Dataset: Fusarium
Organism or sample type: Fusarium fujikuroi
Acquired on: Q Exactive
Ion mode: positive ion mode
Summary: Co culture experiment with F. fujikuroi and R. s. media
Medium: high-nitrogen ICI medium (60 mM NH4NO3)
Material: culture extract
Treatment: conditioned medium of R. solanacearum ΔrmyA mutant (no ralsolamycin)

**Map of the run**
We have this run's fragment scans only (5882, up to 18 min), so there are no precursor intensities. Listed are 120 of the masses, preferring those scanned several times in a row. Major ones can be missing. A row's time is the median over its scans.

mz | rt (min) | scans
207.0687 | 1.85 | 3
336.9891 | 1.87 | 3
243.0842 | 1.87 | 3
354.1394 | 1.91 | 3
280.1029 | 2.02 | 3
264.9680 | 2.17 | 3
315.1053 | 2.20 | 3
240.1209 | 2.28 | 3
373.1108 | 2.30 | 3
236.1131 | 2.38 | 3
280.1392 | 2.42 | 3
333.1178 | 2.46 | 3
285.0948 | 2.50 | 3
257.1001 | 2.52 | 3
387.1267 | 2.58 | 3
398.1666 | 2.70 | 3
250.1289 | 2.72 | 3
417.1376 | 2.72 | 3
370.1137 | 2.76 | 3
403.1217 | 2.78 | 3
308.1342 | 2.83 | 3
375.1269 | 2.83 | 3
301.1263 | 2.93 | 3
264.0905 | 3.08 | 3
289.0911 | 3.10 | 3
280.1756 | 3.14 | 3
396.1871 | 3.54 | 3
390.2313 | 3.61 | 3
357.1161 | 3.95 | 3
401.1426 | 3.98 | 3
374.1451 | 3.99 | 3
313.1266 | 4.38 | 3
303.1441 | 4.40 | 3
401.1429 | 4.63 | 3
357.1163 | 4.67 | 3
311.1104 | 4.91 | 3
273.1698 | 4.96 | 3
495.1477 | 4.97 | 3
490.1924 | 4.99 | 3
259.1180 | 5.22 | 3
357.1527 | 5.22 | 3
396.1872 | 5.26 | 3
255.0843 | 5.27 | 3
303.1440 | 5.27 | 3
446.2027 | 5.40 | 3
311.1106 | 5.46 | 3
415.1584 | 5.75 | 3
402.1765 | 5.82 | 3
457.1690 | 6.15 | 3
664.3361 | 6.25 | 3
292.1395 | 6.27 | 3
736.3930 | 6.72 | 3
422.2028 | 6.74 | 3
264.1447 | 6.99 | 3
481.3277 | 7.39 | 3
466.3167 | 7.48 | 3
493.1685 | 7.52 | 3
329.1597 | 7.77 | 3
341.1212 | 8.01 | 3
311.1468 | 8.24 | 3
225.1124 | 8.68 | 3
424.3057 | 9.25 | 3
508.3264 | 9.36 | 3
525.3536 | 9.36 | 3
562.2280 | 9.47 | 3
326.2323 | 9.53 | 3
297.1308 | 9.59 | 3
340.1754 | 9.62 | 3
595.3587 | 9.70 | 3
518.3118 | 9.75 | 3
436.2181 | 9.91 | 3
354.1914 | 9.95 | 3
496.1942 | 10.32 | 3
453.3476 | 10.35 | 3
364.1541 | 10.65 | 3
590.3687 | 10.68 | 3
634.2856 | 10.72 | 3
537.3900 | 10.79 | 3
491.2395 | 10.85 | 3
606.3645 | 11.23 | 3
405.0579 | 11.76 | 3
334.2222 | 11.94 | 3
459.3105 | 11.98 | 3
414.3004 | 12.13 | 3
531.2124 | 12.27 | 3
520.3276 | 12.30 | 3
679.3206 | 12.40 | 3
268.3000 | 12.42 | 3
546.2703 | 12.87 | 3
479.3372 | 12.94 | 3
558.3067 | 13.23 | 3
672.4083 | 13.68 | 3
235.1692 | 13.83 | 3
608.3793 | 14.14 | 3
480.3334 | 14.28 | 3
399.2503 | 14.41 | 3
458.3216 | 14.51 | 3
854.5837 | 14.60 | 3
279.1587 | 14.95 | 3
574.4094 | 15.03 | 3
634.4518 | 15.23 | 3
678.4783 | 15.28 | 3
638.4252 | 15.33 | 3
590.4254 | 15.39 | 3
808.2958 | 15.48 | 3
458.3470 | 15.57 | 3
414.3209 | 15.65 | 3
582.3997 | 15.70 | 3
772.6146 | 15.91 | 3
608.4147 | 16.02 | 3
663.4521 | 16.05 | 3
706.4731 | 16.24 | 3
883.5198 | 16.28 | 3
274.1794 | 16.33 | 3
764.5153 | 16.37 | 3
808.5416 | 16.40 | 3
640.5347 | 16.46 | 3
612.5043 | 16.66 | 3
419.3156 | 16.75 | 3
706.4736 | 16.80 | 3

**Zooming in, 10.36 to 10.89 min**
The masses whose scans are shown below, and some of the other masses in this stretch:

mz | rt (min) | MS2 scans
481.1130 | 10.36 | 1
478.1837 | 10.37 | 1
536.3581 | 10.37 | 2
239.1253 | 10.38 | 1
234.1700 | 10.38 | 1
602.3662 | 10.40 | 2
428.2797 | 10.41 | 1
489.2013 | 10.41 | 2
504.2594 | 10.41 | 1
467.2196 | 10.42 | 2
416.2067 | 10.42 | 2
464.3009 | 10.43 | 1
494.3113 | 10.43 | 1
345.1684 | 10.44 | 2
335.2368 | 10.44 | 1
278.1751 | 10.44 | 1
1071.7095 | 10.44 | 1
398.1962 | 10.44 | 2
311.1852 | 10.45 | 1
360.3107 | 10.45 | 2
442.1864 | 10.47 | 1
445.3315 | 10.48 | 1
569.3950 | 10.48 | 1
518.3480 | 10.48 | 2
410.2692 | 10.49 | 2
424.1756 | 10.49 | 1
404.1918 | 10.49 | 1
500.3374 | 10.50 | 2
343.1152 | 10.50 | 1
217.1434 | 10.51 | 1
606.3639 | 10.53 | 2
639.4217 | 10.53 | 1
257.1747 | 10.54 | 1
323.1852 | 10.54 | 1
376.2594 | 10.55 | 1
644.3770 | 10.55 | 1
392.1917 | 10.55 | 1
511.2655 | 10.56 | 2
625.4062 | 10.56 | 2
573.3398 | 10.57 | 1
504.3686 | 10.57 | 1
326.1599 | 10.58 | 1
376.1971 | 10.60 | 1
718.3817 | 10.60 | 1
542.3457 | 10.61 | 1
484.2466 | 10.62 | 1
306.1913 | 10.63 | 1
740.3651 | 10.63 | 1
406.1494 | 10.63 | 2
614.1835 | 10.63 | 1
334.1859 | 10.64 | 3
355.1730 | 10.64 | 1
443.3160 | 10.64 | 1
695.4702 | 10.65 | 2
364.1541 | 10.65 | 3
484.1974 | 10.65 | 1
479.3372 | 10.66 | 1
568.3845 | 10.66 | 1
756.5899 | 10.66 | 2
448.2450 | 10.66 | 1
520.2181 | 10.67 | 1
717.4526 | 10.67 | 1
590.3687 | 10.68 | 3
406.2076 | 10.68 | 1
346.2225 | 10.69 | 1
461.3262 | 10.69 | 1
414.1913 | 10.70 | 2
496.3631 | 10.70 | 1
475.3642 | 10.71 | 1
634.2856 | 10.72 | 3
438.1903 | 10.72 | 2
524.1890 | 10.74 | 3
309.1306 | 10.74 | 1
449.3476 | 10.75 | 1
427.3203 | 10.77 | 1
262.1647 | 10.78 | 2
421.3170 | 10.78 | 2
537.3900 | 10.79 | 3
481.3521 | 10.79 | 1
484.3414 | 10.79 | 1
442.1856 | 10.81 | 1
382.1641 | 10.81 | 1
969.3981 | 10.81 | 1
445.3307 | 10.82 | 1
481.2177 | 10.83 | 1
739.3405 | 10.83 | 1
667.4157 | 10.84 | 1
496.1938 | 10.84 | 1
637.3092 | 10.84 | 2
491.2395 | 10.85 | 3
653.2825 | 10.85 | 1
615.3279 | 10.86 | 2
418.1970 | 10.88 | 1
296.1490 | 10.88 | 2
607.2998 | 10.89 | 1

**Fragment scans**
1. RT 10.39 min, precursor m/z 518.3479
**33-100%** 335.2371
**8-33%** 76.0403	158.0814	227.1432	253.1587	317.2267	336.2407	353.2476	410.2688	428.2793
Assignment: Ion formula probably C30H48NO6+.

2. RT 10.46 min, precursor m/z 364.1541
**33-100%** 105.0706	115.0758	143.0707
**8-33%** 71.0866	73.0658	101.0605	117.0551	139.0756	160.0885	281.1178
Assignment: Ion formula probably C22H22NO4+. A better scan would help confirm this. Confidence 0.77.

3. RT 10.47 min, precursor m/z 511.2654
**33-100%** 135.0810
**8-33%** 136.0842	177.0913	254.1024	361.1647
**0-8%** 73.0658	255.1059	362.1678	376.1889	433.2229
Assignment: Formula candidates: C25H39N2O9+, score 0.14. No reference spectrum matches.

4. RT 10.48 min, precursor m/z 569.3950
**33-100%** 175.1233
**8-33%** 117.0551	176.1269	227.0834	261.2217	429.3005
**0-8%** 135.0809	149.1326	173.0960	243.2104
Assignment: Ion formula probably C34H53N2O5+. Confidence 0.53.

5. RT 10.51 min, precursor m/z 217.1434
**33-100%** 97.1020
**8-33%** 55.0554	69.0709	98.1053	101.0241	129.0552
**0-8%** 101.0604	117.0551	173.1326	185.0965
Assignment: C11H21O4+; most likely C11H20O4 as [M+H]+. No structure assigned. Confidence 0.83.
Chance of each structure for C11H20O4 [M+H]+: [2-(acetyloxymethyl)-2-methylpentyl] acetate, CCCC(C)(COC(C)=O)COC(C)=O (7%); 2-(acetyloxymethyl)hexyl acetate, CCCCC(COC(C)=O)COC(C)=O (4%); none of these (89%)

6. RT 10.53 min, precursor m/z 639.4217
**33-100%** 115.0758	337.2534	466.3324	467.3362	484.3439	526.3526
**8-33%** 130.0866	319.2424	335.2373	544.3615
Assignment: C34H59N2O9+; most likely C34H55NO9 as [M+NH4]+. No structure assigned. This ion alone may not settle the call. Confidence 0.80.

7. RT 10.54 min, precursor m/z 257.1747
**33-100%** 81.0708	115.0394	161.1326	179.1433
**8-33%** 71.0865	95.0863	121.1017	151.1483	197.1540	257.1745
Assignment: C14H25O4+ fits the precursor's mass; [M+H]+ of C14H24O4. Structure not assigned.

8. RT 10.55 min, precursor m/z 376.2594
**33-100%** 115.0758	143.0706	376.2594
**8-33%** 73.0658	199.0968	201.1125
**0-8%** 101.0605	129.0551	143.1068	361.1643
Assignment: C21H34N3O3+; most likely C21H33N3O3 as [M+H]+. No structure assigned. A better scan would help confirm this. Confidence 0.77.
Chance of each structure for C21H33N3O3 [M+H]+: CC(C)(C)C(=O)Nc1cc(NC(=O)C(C)(C)C)cc(NC(=O)C(C)(C)C)c1 (14%); none of these (86%)

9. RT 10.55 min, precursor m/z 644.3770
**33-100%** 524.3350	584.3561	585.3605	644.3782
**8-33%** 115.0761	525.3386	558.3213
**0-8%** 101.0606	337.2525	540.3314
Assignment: Comes out with scan 6, and the two masses fit one molecule, C34H55NO9, as [M+NH4]+ there and [M+Na]+ here. So this ion is probably C34H55NNaO9+.

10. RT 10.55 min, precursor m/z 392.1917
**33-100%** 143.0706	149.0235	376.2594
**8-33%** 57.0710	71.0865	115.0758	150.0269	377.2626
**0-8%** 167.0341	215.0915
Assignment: C17H30NO9+; most likely C17H26O9 as [M+NH4]+. No structure assigned. Confidence 0.71.

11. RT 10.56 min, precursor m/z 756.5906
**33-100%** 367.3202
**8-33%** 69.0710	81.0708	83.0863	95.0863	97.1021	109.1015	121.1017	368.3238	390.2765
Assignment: C43H83NO7P+; most likely C43H82NO7P as [M+H]+. No structure assigned. Confidence 0.98.

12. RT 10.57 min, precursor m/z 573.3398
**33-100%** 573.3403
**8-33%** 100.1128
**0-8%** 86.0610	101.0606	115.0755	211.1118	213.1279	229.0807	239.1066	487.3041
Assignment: By mass alone: 101.0606 C5H9O2+, 100.1128 C6H14N+, 86.0610 C4H8NO+. No confident formula. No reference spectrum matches.

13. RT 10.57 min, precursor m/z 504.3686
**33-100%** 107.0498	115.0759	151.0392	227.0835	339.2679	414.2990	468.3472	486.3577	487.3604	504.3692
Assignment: Precursor loses H2O to 486.3577, 2 H2O to 468.3472. C30H50NO5+; most likely C30H49NO5 as [M+H]+. No structure assigned. Confidence 0.85.

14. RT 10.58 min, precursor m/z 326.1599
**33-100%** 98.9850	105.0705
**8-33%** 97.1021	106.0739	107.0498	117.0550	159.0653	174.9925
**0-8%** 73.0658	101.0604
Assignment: C16H24NO6+; most likely C16H20O6 as [M+NH4]+. No structure assigned. Some main peaks are unassigned, so the spectrum may be mixed.

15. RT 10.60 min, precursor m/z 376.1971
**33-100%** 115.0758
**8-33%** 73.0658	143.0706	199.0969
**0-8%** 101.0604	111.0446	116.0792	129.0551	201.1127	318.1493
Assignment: Ion formula probably C17H30NO8+. Confidence 0.52.

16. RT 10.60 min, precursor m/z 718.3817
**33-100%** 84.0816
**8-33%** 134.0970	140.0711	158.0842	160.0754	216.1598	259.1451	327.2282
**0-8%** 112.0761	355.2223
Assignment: By mass alone: 134.0970 C9H12N+, 84.0816 C5H10N+. Commonly read as 84.0816 (lysine or pipecolate immonium), though other structures fit. No confident formula. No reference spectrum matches.

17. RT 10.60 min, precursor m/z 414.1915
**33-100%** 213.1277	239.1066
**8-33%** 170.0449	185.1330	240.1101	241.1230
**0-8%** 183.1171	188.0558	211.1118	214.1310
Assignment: C23H28NO6+; most likely C23H27NO6 as [M+H]+. No structure assigned. Confidence 0.95.

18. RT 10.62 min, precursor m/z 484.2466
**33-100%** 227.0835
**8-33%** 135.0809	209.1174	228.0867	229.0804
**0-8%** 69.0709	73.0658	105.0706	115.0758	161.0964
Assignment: C25H39ClNO6+; most likely C25H35ClO6 as [M+NH4]+. No structure assigned. Confidence 0.91.
Chance of each structure for C25H35ClO6 [M+NH4]+: CC(C)(c1ccc(OCC(O)CCl)cc1)c1ccc(OCC(O)COCCCCO)cc1 (26%); COCC(C)OCC(O)COc1ccc(C(C)(C)c2ccc(OCC(O)CCl)cc2)cc1 (in silico) (13%); none of these (61%)

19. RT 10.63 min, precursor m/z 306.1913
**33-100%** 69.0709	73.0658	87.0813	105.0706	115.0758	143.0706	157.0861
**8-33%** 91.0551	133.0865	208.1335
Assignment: C14H28NO6+; most likely C14H24O6 as [M+NH4]+. No structure assigned. Confidence 0.86.

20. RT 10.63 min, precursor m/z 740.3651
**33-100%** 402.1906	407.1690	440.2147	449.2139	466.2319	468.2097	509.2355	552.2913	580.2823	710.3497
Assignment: No confident formula. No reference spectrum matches.

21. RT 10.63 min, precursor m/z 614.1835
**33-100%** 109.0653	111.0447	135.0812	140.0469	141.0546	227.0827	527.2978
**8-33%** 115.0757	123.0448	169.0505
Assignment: No confident formula. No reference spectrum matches.

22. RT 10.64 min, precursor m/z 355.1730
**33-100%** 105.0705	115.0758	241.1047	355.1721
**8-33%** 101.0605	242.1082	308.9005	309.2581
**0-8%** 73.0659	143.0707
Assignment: By mass alone: 105.0705 C8H9+, 101.0605 C5H9O2+, 73.0659 C4H9O+. Formula candidates: C16H28NaO7+, score 0.16. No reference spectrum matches.

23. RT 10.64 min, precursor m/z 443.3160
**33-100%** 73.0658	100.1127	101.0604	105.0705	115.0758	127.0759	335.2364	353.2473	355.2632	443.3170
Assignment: Composition C28H43O4+; not identified further. Confidence 0.98. Likely class: Steroids and steroid derivatives.
Chance of each structure for C28H46O6 [M+H-2H2O]+: CC(CCC(=O)OCC=CCO)C1CCC2C3C(O)CC4CC(O)CCC4(C)C3CC(O)C12C (14%); none of these (86%)

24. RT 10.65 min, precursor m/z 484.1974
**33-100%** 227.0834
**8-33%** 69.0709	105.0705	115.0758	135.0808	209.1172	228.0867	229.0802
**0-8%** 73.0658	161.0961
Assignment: C26H30NO8+; most likely C26H29NO8 as [M+H]+. No structure assigned.

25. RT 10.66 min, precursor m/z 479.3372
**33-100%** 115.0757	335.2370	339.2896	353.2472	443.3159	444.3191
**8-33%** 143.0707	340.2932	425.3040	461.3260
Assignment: C28H47O6+; most likely C28H46O6 as [M+H]+. No structure assigned. Confidence 0.97.

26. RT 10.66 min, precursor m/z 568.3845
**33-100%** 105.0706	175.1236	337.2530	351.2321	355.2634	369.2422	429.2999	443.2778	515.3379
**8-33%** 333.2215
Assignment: Ion formula probably C32H50N5O4+. Confidence 0.56.

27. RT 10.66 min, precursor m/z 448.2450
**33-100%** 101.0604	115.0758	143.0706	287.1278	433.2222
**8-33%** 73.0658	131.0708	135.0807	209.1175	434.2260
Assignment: By mass alone: 73.0658 C4H9O+. Formula candidates: C19H40NNaO7P+, score 0.15. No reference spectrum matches.

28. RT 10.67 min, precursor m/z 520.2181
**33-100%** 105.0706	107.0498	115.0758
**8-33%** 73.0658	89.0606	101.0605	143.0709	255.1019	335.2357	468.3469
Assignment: By mass alone: 105.0706 C8H9+, 101.0605 C5H9O2+, 89.0606 C4H9O2+, 73.0658 C4H9O+. Commonly read as 89.0606 (polyethylene glycol unit), though other structures fit. No confident formula. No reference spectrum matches.

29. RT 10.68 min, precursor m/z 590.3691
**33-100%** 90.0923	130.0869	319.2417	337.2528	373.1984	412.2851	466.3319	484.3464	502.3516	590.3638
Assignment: C33H52NO8+; most likely C33H51NO8 as [M+H]+. No structure assigned. Confidence 0.85.
Chance of each structure for C33H51NO8 [M+H]+: CC(CCC(=O)NCC(=O)O)C1CCC2C3C(=O)CC4CC(OC(=O)CCCCCC(=O)O)CCC4(C)C3CCC12C (in silico) (10%); none of these (90%)

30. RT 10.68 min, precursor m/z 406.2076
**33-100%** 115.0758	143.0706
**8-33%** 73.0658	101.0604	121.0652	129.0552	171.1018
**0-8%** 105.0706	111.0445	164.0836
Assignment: By mass alone: 105.0706 C8H9+, 101.0604 C5H9O2+, 73.0658 C4H9O+. Formula candidates: C18H32NO9+, score 0.45. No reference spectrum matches.

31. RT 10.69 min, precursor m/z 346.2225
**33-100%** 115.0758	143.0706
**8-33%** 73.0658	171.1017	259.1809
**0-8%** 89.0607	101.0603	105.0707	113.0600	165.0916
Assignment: C17H32NO6+; most likely C17H28O6 as [M+NH4]+. No structure assigned. Confidence 0.82.

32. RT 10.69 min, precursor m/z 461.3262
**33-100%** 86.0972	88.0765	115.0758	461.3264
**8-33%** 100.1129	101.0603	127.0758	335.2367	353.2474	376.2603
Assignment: Appears at about the same time as scan 25, and together they fit one molecule, C28H46O6, as [M+H]+ there and [M+H-H2O]+ here. From this scan alone: By mass alone: 100.1129 C6H14N+, 88.0765 C4H10NO+, 86.0972 C5H12N+. Commonly read as 86.0972 (leucine or isoleucine immonium), though other structures fit. No confident formula. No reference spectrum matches.

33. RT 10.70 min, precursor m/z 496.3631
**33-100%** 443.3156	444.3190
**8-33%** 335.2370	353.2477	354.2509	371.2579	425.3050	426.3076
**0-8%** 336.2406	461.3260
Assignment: Comes out with scan 25, and the two masses fit one molecule, C28H46O6, as [M+H]+ there and [M+NH4]+ here. Likely CCC(O)COC(=O)CCC(C)C1CCC2C3C(=O)CC4CC(O)CCC4(C)C3CC(O)C12C or a close isomer (C28H46O6, [M+NH4]+). Confidence 0.81. Likely class: Steroids and steroid derivatives.

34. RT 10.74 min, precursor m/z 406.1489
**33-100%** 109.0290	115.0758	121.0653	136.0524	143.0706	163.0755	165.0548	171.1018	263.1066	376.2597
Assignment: No confident formula. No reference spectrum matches.

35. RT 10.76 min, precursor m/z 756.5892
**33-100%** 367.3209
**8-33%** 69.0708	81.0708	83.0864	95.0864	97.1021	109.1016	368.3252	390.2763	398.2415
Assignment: C43H83NO7P+; most likely C43H82NO7P as [M+H]+. No structure assigned. Confidence 0.96. Likely class: Glycerophospholipids.

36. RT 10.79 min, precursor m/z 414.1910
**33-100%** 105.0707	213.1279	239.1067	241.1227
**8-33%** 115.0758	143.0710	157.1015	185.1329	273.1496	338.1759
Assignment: C23H28NO6+; most likely C23H27NO6 as [M+H]+. No structure assigned. Confidence 0.90.

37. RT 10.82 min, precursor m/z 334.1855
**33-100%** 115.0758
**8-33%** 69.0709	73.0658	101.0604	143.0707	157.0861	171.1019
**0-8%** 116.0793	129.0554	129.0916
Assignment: C15H28NO7+; most likely C15H24O7 as [M+NH4]+. No structure assigned. Confidence 0.86.

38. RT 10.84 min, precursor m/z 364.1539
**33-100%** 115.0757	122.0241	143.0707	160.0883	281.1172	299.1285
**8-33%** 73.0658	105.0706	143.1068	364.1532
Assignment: Composition C22H22NO4+; not identified further. A better scan would help confirm this. Confidence 0.91.

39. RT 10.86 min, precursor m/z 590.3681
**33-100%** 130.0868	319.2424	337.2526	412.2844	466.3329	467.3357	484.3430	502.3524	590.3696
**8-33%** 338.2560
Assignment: C33H52NO8+; most likely C33H51NO8 as [M+H]+. No structure assigned. Confidence 0.86.
Chance of each structure for C33H51NO8 [M+H]+: CC(CCC(=O)NCC(=O)O)C1CCC2C3C(=O)CC4CC(OC(=O)CCCCCC(=O)O)CCC4(C)C3CCC12C (in silico) (10%); none of these (90%)

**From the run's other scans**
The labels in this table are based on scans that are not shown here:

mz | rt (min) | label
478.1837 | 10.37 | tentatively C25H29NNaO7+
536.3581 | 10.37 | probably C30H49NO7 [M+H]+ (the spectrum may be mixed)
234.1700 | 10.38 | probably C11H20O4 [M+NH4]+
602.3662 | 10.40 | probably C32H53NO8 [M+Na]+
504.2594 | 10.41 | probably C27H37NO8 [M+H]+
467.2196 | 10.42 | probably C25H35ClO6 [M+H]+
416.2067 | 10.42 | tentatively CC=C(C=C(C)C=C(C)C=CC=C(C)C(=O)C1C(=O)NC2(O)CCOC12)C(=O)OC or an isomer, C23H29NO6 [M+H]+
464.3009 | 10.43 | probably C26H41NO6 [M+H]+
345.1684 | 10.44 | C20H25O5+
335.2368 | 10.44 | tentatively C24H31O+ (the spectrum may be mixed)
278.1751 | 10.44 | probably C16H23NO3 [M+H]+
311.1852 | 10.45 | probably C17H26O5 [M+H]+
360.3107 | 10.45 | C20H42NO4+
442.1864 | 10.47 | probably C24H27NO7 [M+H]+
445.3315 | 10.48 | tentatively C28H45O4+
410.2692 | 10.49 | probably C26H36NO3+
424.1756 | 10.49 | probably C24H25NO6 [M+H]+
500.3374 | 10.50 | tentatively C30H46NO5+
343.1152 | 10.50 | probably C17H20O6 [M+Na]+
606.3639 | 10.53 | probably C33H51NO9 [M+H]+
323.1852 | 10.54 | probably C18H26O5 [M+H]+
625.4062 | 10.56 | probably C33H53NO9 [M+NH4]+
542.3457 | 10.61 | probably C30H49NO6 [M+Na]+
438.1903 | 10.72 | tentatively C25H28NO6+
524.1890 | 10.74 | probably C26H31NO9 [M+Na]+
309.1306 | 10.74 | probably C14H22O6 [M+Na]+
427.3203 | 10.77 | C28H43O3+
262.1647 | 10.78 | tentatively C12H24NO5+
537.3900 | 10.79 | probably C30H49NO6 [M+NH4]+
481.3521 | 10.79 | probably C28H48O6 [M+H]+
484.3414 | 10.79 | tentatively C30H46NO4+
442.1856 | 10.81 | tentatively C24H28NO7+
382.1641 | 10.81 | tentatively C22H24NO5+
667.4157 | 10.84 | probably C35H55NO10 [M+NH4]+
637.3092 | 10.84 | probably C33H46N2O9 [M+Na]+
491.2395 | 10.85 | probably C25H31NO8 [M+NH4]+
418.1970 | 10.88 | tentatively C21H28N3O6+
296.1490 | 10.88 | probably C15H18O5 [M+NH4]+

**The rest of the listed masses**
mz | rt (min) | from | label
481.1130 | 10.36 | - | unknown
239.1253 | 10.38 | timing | probably [M+Na]+ of the molecule that gives 234.1700 (C11H20O4)
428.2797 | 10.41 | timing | probably [M+H-2H2O]+ of the molecule that gives 464.3009 (C26H41NO6)
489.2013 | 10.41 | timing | probably [M+Na]+ of the molecule that gives 467.2196 (C25H35ClO6)
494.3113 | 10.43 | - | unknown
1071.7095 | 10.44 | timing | probably [2M+H]+ of the molecule that gives 536.3581 (C30H49NO7)
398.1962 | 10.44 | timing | probably [M+H-H2O]+ of the molecule that gives 416.2067 (C23H29NO6)
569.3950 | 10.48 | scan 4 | tentatively C34H53N2O5+
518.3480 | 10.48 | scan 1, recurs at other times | tentatively C30H48NO6+ (perhaps background, or a peak's tail)
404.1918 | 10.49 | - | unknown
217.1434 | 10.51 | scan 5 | probably C11H20O4 [M+H]+
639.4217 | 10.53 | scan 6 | probably C34H55NO9 [M+NH4]+
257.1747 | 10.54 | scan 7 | probably C14H24O4 [M+H]+
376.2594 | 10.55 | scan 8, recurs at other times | probably C21H33N3O3 [M+H]+ (perhaps background, or a peak's tail)
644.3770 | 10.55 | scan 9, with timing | probably [M+Na]+ of the molecule that gives 639.4217 (C34H55NO9)
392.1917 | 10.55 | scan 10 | probably C17H26O9 [M+NH4]+
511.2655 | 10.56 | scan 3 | unknown
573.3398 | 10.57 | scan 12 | unknown
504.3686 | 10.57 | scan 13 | probably C30H49NO5 [M+H]+
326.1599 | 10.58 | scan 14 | probably C16H20O6 [M+NH4]+ (the spectrum may be mixed)
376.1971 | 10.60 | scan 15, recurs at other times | tentatively C17H30NO8+ (perhaps background, or a peak's tail)
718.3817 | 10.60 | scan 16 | unknown
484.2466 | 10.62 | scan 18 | probably C25H35ClO6 [M+NH4]+
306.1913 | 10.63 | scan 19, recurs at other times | probably C14H24O6 [M+NH4]+ (perhaps background, or a peak's tail)
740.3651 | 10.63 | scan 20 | unknown
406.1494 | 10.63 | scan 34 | unknown
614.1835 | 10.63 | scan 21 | unknown
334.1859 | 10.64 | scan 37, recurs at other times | probably C15H24O7 [M+NH4]+ (perhaps background, or a peak's tail)
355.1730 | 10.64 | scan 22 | unknown
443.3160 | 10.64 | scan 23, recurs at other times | C28H43O4+ (perhaps background, or a peak's tail)
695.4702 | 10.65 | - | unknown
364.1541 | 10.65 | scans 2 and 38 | tentatively C22H22NO4+
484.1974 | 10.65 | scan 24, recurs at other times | probably C26H29NO8 [M+H]+ (perhaps background, or a peak's tail)
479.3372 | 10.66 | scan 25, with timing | probably [M+H]+ of the molecule that gives 496.3631 (C28H46O6)
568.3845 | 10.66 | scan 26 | tentatively C32H50N5O4+
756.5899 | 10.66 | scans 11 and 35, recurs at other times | probably C43H82NO7P [M+H]+ (perhaps background, or a peak's tail)
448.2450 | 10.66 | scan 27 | unknown
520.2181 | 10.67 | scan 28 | unknown
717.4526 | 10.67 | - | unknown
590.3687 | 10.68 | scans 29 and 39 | probably C33H51NO8 [M+H]+
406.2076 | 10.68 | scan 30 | unknown
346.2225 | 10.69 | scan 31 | probably C17H28O6 [M+NH4]+
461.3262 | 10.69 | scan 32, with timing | probably [M+H-H2O]+ of the molecule that gives 496.3631 (C28H46O6)
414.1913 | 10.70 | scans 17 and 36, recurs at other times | probably C23H27NO6 [M+H]+ (perhaps background, or a peak's tail)
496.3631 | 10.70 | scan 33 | likely CCC(O)COC(=O)CCC(C)C1CCC2C3C(=O)CC4CC(O)CCC4(C)C3CC(O)C12C or an isomer, C28H46O6 [M+NH4]+
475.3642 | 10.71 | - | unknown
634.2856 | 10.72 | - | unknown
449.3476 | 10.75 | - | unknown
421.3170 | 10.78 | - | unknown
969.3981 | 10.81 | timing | probably [2M+Na]+ of the molecule that gives 491.2395 (C25H31NO8)
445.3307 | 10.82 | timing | probably [M+H-2H2O]+ of the molecule that gives 481.3521 (C28H48O6)
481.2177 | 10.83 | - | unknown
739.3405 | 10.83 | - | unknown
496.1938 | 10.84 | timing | probably [M+Na]+ of the molecule that gives 491.2395 (C25H31NO8)
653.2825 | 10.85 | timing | probably [M+K]+ of the molecule that gives 637.3092 (C33H46N2O9)
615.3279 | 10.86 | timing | probably [M+H]+ of the molecule that gives 637.3092 (C33H46N2O9)
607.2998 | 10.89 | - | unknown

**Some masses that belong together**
- At 10.37 min, 2 masses probably come from one molecule, C30H49NO7: 536.3581 [M+H]+ and 1071.7095 [2M+H]+.
- At 10.38 min, 2 masses probably come from one molecule, C11H20O4: 234.1700 [M+NH4]+ and 239.1253 [M+Na]+.
- At 10.42 min, 2 masses probably come from one molecule, C25H35ClO6: 467.2196 [M+H]+ and 489.2013 [M+Na]+.
- At 10.42 min, 2 masses probably come from one molecule, tentatively CC=C(C=C(C)C=C(C)C=CC=C(C)C(=O)C1C(=O)NC2(O)CCOC12)C(=O)OC or an isomer (C23H29NO6): 416.2067 [M+H]+ and 398.1962 [M+H-H2O]+.
- At 10.43 min, 2 masses probably come from one molecule, C26H41NO6: 464.3009 [M+H]+ and 428.2797 [M+H-2H2O]+.
- At 10.53 min, 2 masses probably come from one molecule, C34H55NO9: 639.4217 [M+NH4]+ and 644.3770 [M+Na]+.
- At 10.70 min, 3 masses probably come from one molecule, likely CCC(O)COC(=O)CCC(C)C1CCC2C3C(=O)CC4CC(O)CCC4(C)C3CC(O)C12C or an isomer (C28H46O6): 496.3631 [M+NH4]+, 479.3372 [M+H]+ and 461.3262 [M+H-H2O]+.
- At 10.79 min, 2 masses probably come from one molecule, C28H48O6: 481.3521 [M+H]+ and 445.3307 [M+H-2H2O]+.
- At 10.84 min, 3 masses probably come from one molecule, C33H46N2O9: 637.3092 [M+Na]+, 615.3279 [M+H]+ and 653.2825 [M+K]+.
- At 10.85 min, 3 masses probably come from one molecule, C25H31NO8: 491.2395 [M+NH4]+, 496.1938 [M+Na]+ and 969.3981 [2M+Na]+.